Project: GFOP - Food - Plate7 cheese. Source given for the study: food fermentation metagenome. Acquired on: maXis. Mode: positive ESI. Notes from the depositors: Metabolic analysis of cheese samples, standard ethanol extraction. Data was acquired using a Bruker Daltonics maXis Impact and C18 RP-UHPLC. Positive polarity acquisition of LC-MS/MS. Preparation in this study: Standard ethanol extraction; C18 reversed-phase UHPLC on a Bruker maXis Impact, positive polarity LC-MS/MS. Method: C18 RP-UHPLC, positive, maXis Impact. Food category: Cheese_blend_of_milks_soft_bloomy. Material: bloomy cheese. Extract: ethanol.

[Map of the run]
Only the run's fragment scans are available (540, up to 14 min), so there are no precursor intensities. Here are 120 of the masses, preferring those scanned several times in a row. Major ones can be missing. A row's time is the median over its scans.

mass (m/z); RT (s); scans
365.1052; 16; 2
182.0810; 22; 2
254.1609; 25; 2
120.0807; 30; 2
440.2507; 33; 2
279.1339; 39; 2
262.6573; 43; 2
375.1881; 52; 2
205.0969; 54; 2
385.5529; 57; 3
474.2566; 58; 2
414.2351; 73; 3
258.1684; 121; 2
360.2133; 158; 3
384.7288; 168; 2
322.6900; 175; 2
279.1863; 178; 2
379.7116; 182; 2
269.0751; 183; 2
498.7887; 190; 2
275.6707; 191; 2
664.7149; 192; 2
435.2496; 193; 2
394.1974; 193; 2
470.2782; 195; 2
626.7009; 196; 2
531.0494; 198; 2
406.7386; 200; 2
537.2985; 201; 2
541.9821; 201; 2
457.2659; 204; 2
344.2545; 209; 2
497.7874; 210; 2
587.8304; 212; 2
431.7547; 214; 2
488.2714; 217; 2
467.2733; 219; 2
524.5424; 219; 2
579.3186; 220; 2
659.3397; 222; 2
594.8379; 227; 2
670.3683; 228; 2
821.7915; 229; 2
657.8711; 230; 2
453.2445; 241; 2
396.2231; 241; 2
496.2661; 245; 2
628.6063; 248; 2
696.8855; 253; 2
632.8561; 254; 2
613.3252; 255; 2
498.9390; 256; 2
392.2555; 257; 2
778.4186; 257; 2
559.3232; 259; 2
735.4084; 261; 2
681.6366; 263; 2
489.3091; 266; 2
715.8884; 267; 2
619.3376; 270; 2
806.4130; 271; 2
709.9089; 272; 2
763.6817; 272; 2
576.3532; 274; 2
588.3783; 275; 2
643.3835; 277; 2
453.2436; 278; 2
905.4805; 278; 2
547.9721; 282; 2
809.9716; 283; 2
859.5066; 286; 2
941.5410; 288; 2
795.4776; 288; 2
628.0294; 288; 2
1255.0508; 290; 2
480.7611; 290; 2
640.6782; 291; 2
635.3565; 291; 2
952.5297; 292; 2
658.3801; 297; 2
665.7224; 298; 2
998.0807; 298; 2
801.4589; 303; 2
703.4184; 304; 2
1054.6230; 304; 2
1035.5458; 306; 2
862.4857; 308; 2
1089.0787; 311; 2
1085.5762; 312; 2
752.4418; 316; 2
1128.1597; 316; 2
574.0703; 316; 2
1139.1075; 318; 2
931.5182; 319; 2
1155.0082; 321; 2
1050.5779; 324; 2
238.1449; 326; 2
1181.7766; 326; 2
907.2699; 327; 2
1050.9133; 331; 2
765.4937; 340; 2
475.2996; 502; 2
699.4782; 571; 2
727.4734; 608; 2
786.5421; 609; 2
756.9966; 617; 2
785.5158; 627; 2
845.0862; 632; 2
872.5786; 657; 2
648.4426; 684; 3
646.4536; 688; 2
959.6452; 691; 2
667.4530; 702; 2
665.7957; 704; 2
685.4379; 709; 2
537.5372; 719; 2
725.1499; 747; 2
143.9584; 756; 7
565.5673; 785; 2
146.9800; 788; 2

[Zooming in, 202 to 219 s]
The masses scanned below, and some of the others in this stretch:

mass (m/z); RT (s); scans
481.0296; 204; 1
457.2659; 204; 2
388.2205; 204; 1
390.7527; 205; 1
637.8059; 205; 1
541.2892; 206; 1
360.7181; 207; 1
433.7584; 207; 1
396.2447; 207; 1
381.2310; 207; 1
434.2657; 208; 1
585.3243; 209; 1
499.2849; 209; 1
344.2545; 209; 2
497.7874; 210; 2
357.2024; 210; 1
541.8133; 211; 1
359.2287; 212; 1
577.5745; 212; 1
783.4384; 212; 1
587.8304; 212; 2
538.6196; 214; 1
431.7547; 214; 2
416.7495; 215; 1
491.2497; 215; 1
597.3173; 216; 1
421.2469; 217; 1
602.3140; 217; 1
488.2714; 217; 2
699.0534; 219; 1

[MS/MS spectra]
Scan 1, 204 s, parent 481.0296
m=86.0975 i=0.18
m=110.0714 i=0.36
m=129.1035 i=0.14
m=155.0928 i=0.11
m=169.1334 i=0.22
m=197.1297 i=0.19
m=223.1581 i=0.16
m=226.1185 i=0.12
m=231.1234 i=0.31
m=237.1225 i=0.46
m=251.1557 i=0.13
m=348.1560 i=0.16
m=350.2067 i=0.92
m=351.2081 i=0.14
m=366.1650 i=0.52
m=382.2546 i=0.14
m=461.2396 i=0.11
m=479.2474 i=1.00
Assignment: Fragments with one fitting formula: 86.0975 C5H12N+. Commonly read as 86.0975 (leucine or isoleucine immonium), though other structures fit.

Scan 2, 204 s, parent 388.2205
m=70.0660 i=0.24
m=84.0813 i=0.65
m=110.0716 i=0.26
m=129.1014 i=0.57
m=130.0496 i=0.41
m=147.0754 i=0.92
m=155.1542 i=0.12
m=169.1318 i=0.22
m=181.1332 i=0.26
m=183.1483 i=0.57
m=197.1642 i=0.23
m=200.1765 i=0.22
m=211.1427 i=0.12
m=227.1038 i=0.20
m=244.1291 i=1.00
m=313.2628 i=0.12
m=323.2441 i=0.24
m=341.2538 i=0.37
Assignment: Fragments with one fitting formula: 155.1542 C9H19N2+, 130.0496 C5H8NO3+, 84.0813 C5H10N+, 70.0660 C4H8N+. Commonly read as 84.0813 (lysine or pipecolate immonium), 70.0660 (proline immonium), though other structures fit.

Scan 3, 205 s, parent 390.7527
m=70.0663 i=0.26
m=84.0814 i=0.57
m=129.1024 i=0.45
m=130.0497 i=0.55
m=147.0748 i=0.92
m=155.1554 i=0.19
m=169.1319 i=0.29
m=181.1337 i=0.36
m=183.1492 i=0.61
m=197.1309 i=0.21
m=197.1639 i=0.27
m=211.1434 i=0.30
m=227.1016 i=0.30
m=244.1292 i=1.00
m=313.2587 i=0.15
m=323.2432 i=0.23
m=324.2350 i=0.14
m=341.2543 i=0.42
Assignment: Fragments with one fitting formula: 130.0497 C5H8NO3+, 84.0814 C5H10N+. Commonly read as 84.0814 (lysine or pipecolate immonium), though other structures fit.

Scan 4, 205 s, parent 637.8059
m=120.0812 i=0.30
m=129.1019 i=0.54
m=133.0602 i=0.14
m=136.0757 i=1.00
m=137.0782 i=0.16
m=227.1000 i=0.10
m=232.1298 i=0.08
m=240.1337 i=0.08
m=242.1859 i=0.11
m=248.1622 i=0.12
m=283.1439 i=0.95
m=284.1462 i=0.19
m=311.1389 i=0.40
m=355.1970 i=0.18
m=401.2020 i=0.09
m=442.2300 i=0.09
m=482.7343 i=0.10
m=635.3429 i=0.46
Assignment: Fragments with one fitting formula: 120.0812 C8H10N+. Commonly read as 120.0812 (phenylalanine immonium), though other structures fit.

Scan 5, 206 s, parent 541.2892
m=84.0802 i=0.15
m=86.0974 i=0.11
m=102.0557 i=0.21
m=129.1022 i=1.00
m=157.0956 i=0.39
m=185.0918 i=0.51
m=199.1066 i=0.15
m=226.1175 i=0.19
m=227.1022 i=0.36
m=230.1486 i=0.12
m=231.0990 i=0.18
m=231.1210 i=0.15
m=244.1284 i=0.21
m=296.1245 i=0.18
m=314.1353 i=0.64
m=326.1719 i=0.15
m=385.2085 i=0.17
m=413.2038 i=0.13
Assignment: Fragments with one fitting formula: 102.0557 C4H8NO2+, 86.0974 C5H12N+, 84.0802 C5H10N+.

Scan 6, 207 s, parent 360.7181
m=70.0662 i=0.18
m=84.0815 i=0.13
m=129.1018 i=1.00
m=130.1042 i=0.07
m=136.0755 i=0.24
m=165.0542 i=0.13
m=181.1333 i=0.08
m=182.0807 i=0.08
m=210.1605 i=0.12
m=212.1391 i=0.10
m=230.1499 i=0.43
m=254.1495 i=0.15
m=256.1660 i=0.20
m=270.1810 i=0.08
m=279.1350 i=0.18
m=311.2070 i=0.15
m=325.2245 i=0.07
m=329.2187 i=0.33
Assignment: Fragments with one fitting formula: 84.0815 C5H10N+.

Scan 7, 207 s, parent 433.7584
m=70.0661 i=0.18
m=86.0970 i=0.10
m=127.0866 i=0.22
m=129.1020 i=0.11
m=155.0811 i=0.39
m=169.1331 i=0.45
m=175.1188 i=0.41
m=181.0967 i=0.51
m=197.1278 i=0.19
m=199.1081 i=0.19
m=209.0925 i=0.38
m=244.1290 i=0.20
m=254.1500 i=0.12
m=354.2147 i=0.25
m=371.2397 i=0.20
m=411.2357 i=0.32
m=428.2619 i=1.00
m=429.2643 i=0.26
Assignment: Fragments with one fitting formula: 86.0970 C5H12N+, 70.0661 C4H8N+. Commonly read as 70.0661 (proline immonium), though other structures fit.

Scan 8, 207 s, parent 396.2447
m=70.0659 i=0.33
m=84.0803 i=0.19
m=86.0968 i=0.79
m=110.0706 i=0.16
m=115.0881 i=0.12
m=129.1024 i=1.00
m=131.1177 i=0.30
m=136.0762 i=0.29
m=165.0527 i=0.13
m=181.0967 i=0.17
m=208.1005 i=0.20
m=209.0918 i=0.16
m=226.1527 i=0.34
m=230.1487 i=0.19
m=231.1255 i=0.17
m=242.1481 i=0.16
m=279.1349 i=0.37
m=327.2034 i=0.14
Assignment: Fragments with one fitting formula: 136.0762 C8H10NO+, 110.0706 C5H8N3+, 86.0968 C5H12N+, 84.0803 C5H10N+, 70.0659 C4H8N+. Commonly read as 136.0762 (tyrosine immonium), 110.0706 (histidine immonium), 86.0968 (leucine or isoleucine immonium), though other structures fit.

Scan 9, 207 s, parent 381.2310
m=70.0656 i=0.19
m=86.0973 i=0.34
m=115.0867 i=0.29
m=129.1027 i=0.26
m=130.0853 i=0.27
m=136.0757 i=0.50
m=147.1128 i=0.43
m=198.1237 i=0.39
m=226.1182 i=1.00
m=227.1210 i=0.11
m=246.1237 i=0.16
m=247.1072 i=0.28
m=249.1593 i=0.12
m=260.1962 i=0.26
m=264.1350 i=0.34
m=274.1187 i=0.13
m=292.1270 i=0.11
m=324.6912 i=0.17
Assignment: Fragments with one fitting formula: 147.1128 C6H15N2O2+, 115.0867 C5H11N2O+, 86.0973 C5H12N+, 70.0656 C4H8N+. Commonly read as 86.0973 (leucine or isoleucine immonium), 70.0656 (proline immonium), though other structures fit.

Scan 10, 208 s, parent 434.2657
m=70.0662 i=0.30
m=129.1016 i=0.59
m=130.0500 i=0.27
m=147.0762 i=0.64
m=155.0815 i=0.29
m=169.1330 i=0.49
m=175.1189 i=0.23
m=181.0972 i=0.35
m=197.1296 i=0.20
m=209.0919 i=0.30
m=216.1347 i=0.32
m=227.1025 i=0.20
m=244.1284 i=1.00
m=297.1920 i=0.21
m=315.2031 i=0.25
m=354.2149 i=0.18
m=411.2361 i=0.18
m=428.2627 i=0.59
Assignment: Fragments with one fitting formula: 147.0762 C5H11N2O3+, 130.0500 C5H8NO3+, 70.0662 C4H8N+. Commonly read as 70.0662 (proline immonium), though other structures fit.

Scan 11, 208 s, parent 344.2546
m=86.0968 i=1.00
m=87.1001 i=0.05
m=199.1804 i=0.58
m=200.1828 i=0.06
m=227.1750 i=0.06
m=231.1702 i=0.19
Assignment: Ion C17H34N3O4+, likely [M+H]+ of C17H33N3O4; structure open.
Structure candidates for C17H33N3O4 [M+H]+, most likely first:
  Ile-Ile-Val, CCC(C)C(N)C(=O)NC(C(=O)NC(C(=O)O)C(C)C)C(C)CC: 0.18
  Leu-Ile-Val, CCC(C)C(NC(=O)C(N)CC(C)C)C(=O)NC(C(=O)O)C(C)C: 0.07
  Ile-Leu-Val, CCC(C)C(N)C(=O)NC(CC(C)C)C(=O)NC(C(=O)O)C(C)C: 0.07
  Leu-Leu-Val, CC(C)CC(N)C(=O)NC(CC(C)C)C(=O)NC(C(=O)O)C(C)C: 0.05
  other: 0.63
Assigned peaks:
  86.0968 C5H12N+
  199.1804 C11H23N2O+
  227.1750 C12H23N2O2+
  231.1702 C11H23N2O3+

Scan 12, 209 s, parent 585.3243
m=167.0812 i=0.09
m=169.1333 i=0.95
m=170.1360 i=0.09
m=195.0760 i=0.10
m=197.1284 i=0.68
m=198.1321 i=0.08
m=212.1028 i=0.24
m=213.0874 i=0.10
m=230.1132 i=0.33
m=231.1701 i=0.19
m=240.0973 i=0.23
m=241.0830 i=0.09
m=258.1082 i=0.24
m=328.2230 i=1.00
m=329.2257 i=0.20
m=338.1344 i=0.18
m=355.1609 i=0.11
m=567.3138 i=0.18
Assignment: Tentatively CC(C)CC(NC(=O)C(NC(=O)C1CCCN1C(=O)C(CCC(=O)O)NC(=O)C(N)CCC(N)=O)C(C)C)C(=O)O or a related isomer (C26H44N6O9, [M+H]+). Class: Carboxylic acids and derivatives.
Structure candidates for C26H44N6O9 [M+H]+, most likely first:
  CC(C)CC(NC(=O)C(NC(=O)C1CCCN1C(=O)C(CCC(=O)O)NC(=O)C(N)CCC(N)=O)C(C)C)C(=O)O: 0.34
  other: 0.66
Assigned peaks:
  167.0812 C8H11N2O2+
  169.1333 C9H17N2O+
  195.0760 C9H11N2O3+
  197.1284 C10H17N2O2+
  212.1028 C9H14N3O3+
  230.1132 C9H16N3O4+
  231.1701 C11H23N2O3+
  240.0973 C10H14N3O4+
  258.1082 C10H16N3O5+
  328.2230 C16H30N3O4+
  338.1344 C15H20N3O6+
  355.1609 C15H23N4O6+
  567.3138 C26H43N6O8+ (H2O lost)

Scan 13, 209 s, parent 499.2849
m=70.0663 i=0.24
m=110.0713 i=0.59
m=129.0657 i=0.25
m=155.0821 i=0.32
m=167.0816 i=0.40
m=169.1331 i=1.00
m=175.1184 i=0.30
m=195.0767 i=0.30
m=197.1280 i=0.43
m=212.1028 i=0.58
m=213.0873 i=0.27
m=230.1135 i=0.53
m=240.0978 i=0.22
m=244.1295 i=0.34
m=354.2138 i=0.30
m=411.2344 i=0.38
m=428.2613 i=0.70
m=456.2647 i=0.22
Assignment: Fragments with one fitting formula: 129.0657 C5H9N2O2+.

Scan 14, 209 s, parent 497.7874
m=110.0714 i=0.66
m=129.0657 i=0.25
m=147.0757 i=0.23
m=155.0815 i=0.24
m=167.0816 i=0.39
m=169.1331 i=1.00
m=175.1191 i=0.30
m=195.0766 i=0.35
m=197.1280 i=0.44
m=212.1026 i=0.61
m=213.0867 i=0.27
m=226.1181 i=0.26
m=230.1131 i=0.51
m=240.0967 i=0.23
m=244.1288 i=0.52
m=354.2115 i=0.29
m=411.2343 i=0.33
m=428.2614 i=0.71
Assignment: Fragments with one fitting formula: 147.0757 C5H11N2O3+, 129.0657 C5H9N2O2+.

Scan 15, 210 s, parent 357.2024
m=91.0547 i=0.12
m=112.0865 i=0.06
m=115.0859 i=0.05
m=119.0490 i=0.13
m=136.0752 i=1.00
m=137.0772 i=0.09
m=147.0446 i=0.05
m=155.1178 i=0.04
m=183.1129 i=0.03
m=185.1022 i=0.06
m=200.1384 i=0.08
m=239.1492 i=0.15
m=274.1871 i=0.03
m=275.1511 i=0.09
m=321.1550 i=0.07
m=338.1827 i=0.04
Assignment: Tentative composition C20H30NaO4+. The call may need more than this one scan. Some main peaks are unassigned, so the spectrum may be mixed.

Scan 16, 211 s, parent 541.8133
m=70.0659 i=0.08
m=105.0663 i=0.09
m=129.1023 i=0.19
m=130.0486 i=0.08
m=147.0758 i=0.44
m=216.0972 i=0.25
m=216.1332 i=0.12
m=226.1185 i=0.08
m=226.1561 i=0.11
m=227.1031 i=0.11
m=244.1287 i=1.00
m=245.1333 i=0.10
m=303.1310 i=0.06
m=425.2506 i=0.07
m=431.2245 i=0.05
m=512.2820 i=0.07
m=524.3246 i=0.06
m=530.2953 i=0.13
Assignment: Fragments with one fitting formula: 147.0758 C5H11N2O3+, 70.0659 C4H8N+.

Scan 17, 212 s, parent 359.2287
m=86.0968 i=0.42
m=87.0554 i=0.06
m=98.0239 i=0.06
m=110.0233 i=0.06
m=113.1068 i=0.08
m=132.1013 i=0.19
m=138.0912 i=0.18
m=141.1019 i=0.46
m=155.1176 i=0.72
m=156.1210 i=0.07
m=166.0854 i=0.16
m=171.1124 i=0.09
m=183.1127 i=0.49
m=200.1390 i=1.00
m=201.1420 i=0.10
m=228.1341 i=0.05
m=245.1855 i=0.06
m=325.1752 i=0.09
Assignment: Tentatively Asn-Leu-Ile, CCC(C)C(NC(=O)C(CC(C)C)NC(=O)C(N)CC(N)=O)C(=O)O or a related isomer (C16H30N4O5, [M+H]+). Class: Polypeptides.
Assigned peaks:
  86.0968 C5H12N+
  87.0554 C3H7N2O+
  98.0239 C4H4NO2+
  110.0233 C5H4NO2+
  113.1068 C6H13N2+
  132.1013 C6H14NO2+
  138.0912 C8H12NO+
  141.1019 C7H13N2O+
  155.1176 C8H15N2O+
  166.0854 C7H10N4O+•
  171.1124 C8H15N2O2+
  183.1127 C9H15N2O2+
  200.1390 C9H18N3O2+
  228.1341 C10H18N3O3+
  245.1855 C12H25N2O3+

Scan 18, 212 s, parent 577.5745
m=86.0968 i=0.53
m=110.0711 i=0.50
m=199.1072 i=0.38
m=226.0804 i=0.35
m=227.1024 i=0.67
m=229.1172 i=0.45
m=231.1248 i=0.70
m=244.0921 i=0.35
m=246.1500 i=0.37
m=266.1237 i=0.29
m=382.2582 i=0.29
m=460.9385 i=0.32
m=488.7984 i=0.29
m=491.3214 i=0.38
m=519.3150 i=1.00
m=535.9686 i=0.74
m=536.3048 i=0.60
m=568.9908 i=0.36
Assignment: Fragments with one fitting formula: 110.0711 C5H8N3+, 86.0968 C5H12N+. Commonly read as 110.0711 (histidine immonium), 86.0968 (leucine or isoleucine immonium), though other structures fit.

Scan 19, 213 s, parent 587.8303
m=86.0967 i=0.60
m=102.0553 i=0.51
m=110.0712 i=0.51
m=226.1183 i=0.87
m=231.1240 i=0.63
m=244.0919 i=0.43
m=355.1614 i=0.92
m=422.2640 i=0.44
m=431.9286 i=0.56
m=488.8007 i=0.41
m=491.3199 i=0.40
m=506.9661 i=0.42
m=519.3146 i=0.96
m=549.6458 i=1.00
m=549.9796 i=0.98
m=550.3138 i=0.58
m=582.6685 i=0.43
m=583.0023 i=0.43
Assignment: Fragments with one fitting formula: 110.0712 C5H8N3+, 102.0553 C4H8NO2+, 86.0967 C5H12N+. Commonly read as 110.0712 (histidine immonium), 86.0967 (leucine or isoleucine immonium), though other structures fit.

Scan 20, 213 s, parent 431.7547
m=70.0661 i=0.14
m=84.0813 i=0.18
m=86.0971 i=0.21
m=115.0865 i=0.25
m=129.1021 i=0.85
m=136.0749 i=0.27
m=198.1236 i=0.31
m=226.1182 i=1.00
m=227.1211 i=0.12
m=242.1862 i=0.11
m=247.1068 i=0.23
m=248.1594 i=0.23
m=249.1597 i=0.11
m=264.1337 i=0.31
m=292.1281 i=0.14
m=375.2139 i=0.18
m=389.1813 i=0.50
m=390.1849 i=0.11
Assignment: Fragments with one fitting formula: 115.0865 C5H11N2O+, 86.0971 C5H12N+, 84.0813 C5H10N+, 70.0661 C4H8N+. Commonly read as 86.0971 (leucine or isoleucine immonium), 84.0813 (lysine or pipecolate immonium), though other structures fit.

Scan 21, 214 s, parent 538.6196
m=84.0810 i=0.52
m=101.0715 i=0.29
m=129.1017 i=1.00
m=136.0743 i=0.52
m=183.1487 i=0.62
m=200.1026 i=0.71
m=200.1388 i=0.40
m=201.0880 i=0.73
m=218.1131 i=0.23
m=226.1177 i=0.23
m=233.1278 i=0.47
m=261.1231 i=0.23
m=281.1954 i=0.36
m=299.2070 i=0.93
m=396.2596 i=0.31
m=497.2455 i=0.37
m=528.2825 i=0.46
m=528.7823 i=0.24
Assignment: Fragments with one fitting formula: 101.0715 C4H9N2O+, 84.0810 C5H10N+. Commonly read as 84.0810 (lysine or pipecolate immonium), though other structures fit.

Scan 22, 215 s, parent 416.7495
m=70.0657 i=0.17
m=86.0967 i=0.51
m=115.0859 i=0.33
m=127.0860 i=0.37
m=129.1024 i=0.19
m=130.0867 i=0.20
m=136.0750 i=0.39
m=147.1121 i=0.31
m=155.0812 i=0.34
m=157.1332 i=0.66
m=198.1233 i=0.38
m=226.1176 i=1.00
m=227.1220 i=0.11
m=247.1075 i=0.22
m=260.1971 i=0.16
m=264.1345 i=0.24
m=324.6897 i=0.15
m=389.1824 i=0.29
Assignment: Fragments with one fitting formula: 147.1121 C6H15N2O2+, 130.0867 C6H12NO2+, 115.0859 C5H11N2O+, 86.0967 C5H12N+, 70.0657 C4H8N+. Commonly read as 86.0967 (leucine or isoleucine immonium), 70.0657 (proline immonium), though other structures fit.

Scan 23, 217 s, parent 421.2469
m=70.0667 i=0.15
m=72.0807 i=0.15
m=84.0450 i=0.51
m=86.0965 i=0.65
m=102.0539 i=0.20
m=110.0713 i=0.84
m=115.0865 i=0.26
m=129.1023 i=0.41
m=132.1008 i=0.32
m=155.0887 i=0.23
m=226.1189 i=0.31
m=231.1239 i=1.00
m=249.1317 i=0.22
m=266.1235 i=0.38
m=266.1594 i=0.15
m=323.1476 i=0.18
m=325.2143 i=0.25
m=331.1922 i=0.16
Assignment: Fragments with one fitting formula: 115.0865 C5H11N2O+, 110.0713 C5H8N3+, 86.0965 C5H12N+, 84.0450 C4H6NO+, 72.0807 C4H10N+. Commonly read as 110.0713 (histidine immonium), 86.0965 (leucine or isoleucine immonium), 84.0450 (glutamate or glutamine fragment), though other structures fit.

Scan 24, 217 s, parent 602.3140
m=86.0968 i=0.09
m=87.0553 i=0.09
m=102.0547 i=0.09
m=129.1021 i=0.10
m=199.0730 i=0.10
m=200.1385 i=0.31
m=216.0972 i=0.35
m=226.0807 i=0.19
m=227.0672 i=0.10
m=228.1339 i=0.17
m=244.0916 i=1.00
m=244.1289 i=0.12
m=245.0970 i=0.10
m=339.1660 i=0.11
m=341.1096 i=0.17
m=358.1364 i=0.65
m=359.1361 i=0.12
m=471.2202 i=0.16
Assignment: Tentatively CC(C)CC(NC(=O)C(CC(C)C)NC(=O)C(CC(N)=O)NC(=O)C(CCC(=O)O)NC(=O)C(N)CC(N)=O)C(=O)O or a related isomer (C25H43N7O10, [M+H]+).
Structure candidates for C25H43N7O10 [M+H]+, most likely first:
  CC(C)CC(NC(=O)C(CC(C)C)NC(=O)C(CC(N)=O)NC(=O)C(CCC(=O)O)NC(=O)C(N)CC(N)=O)C(=O)O: 0.18
  CCC(C)C(NC(=O)C(CC(N)=O)NC(=O)C(CCC(=O)O)NC(=O)C(N)CC(N)=O)C(=O)NC(CC(C)C)C(=O)O (in silico): 0.03
  other: 0.79
Assigned peaks:
  86.0968 C5H12N+
  87.0553 C3H7N2O+
  102.0547 C4H8NO2+
  199.0730 C9H7N6+
  216.0972 C8H14N3O4+
  228.1339 C10H18N3O3+
  244.1289 C10H18N3O4+
  341.1096 C13H17N4O7+
  358.1364 C13H20N5O7+
  359.1361 C16H23O9+

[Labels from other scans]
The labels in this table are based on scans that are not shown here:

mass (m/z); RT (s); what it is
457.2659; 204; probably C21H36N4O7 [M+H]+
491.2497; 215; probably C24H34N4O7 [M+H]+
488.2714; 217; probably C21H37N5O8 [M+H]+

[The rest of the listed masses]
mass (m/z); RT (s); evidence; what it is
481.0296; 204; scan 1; unknown
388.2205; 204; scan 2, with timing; probably [M+2Na-H]+ of the molecule that gives 344.2545 (C17H33N3O4)
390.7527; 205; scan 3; unknown
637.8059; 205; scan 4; unknown
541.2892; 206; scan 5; unknown
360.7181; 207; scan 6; unknown
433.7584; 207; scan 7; unknown
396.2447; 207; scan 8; unknown
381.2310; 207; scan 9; unknown
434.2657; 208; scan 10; unknown
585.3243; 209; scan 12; tentatively CC(C)CC(NC(=O)C(NC(=O)C1CCCN1C(=O)C(CCC(=O)O)NC(=O)C(N)CCC(N)=O)C(C)C)C(=O)O or an isomer, C26H44N6O9 [M+H]+
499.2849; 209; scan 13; unknown
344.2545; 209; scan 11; probably C17H33N3O4 [M+H]+
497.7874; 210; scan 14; unknown
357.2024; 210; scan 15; tentatively C20H30NaO4+ (the spectrum may be mixed)
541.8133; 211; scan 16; unknown
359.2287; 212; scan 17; tentatively Asn-Leu-Ile or an isomer, C16H30N4O5 [M+H]+
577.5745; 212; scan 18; unknown
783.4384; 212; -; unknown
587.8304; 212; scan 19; unknown
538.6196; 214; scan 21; unknown
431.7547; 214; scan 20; unknown
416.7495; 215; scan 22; unknown
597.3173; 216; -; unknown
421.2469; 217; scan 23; unknown
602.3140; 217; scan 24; tentatively CC(C)CC(NC(=O)C(CC(C)C)NC(=O)C(CC(N)=O)NC(=O)C(CCC(=O)O)NC(=O)C(N)CC(N)=O)C(=O)O or an isomer, C25H43N7O10 [M+H]+
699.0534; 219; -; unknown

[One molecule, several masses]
- At 209 s, 2 masses probably come from one molecule, C17H33N3O4: 344.2545 [M+H]+ and 388.2205 [M+2Na-H]+.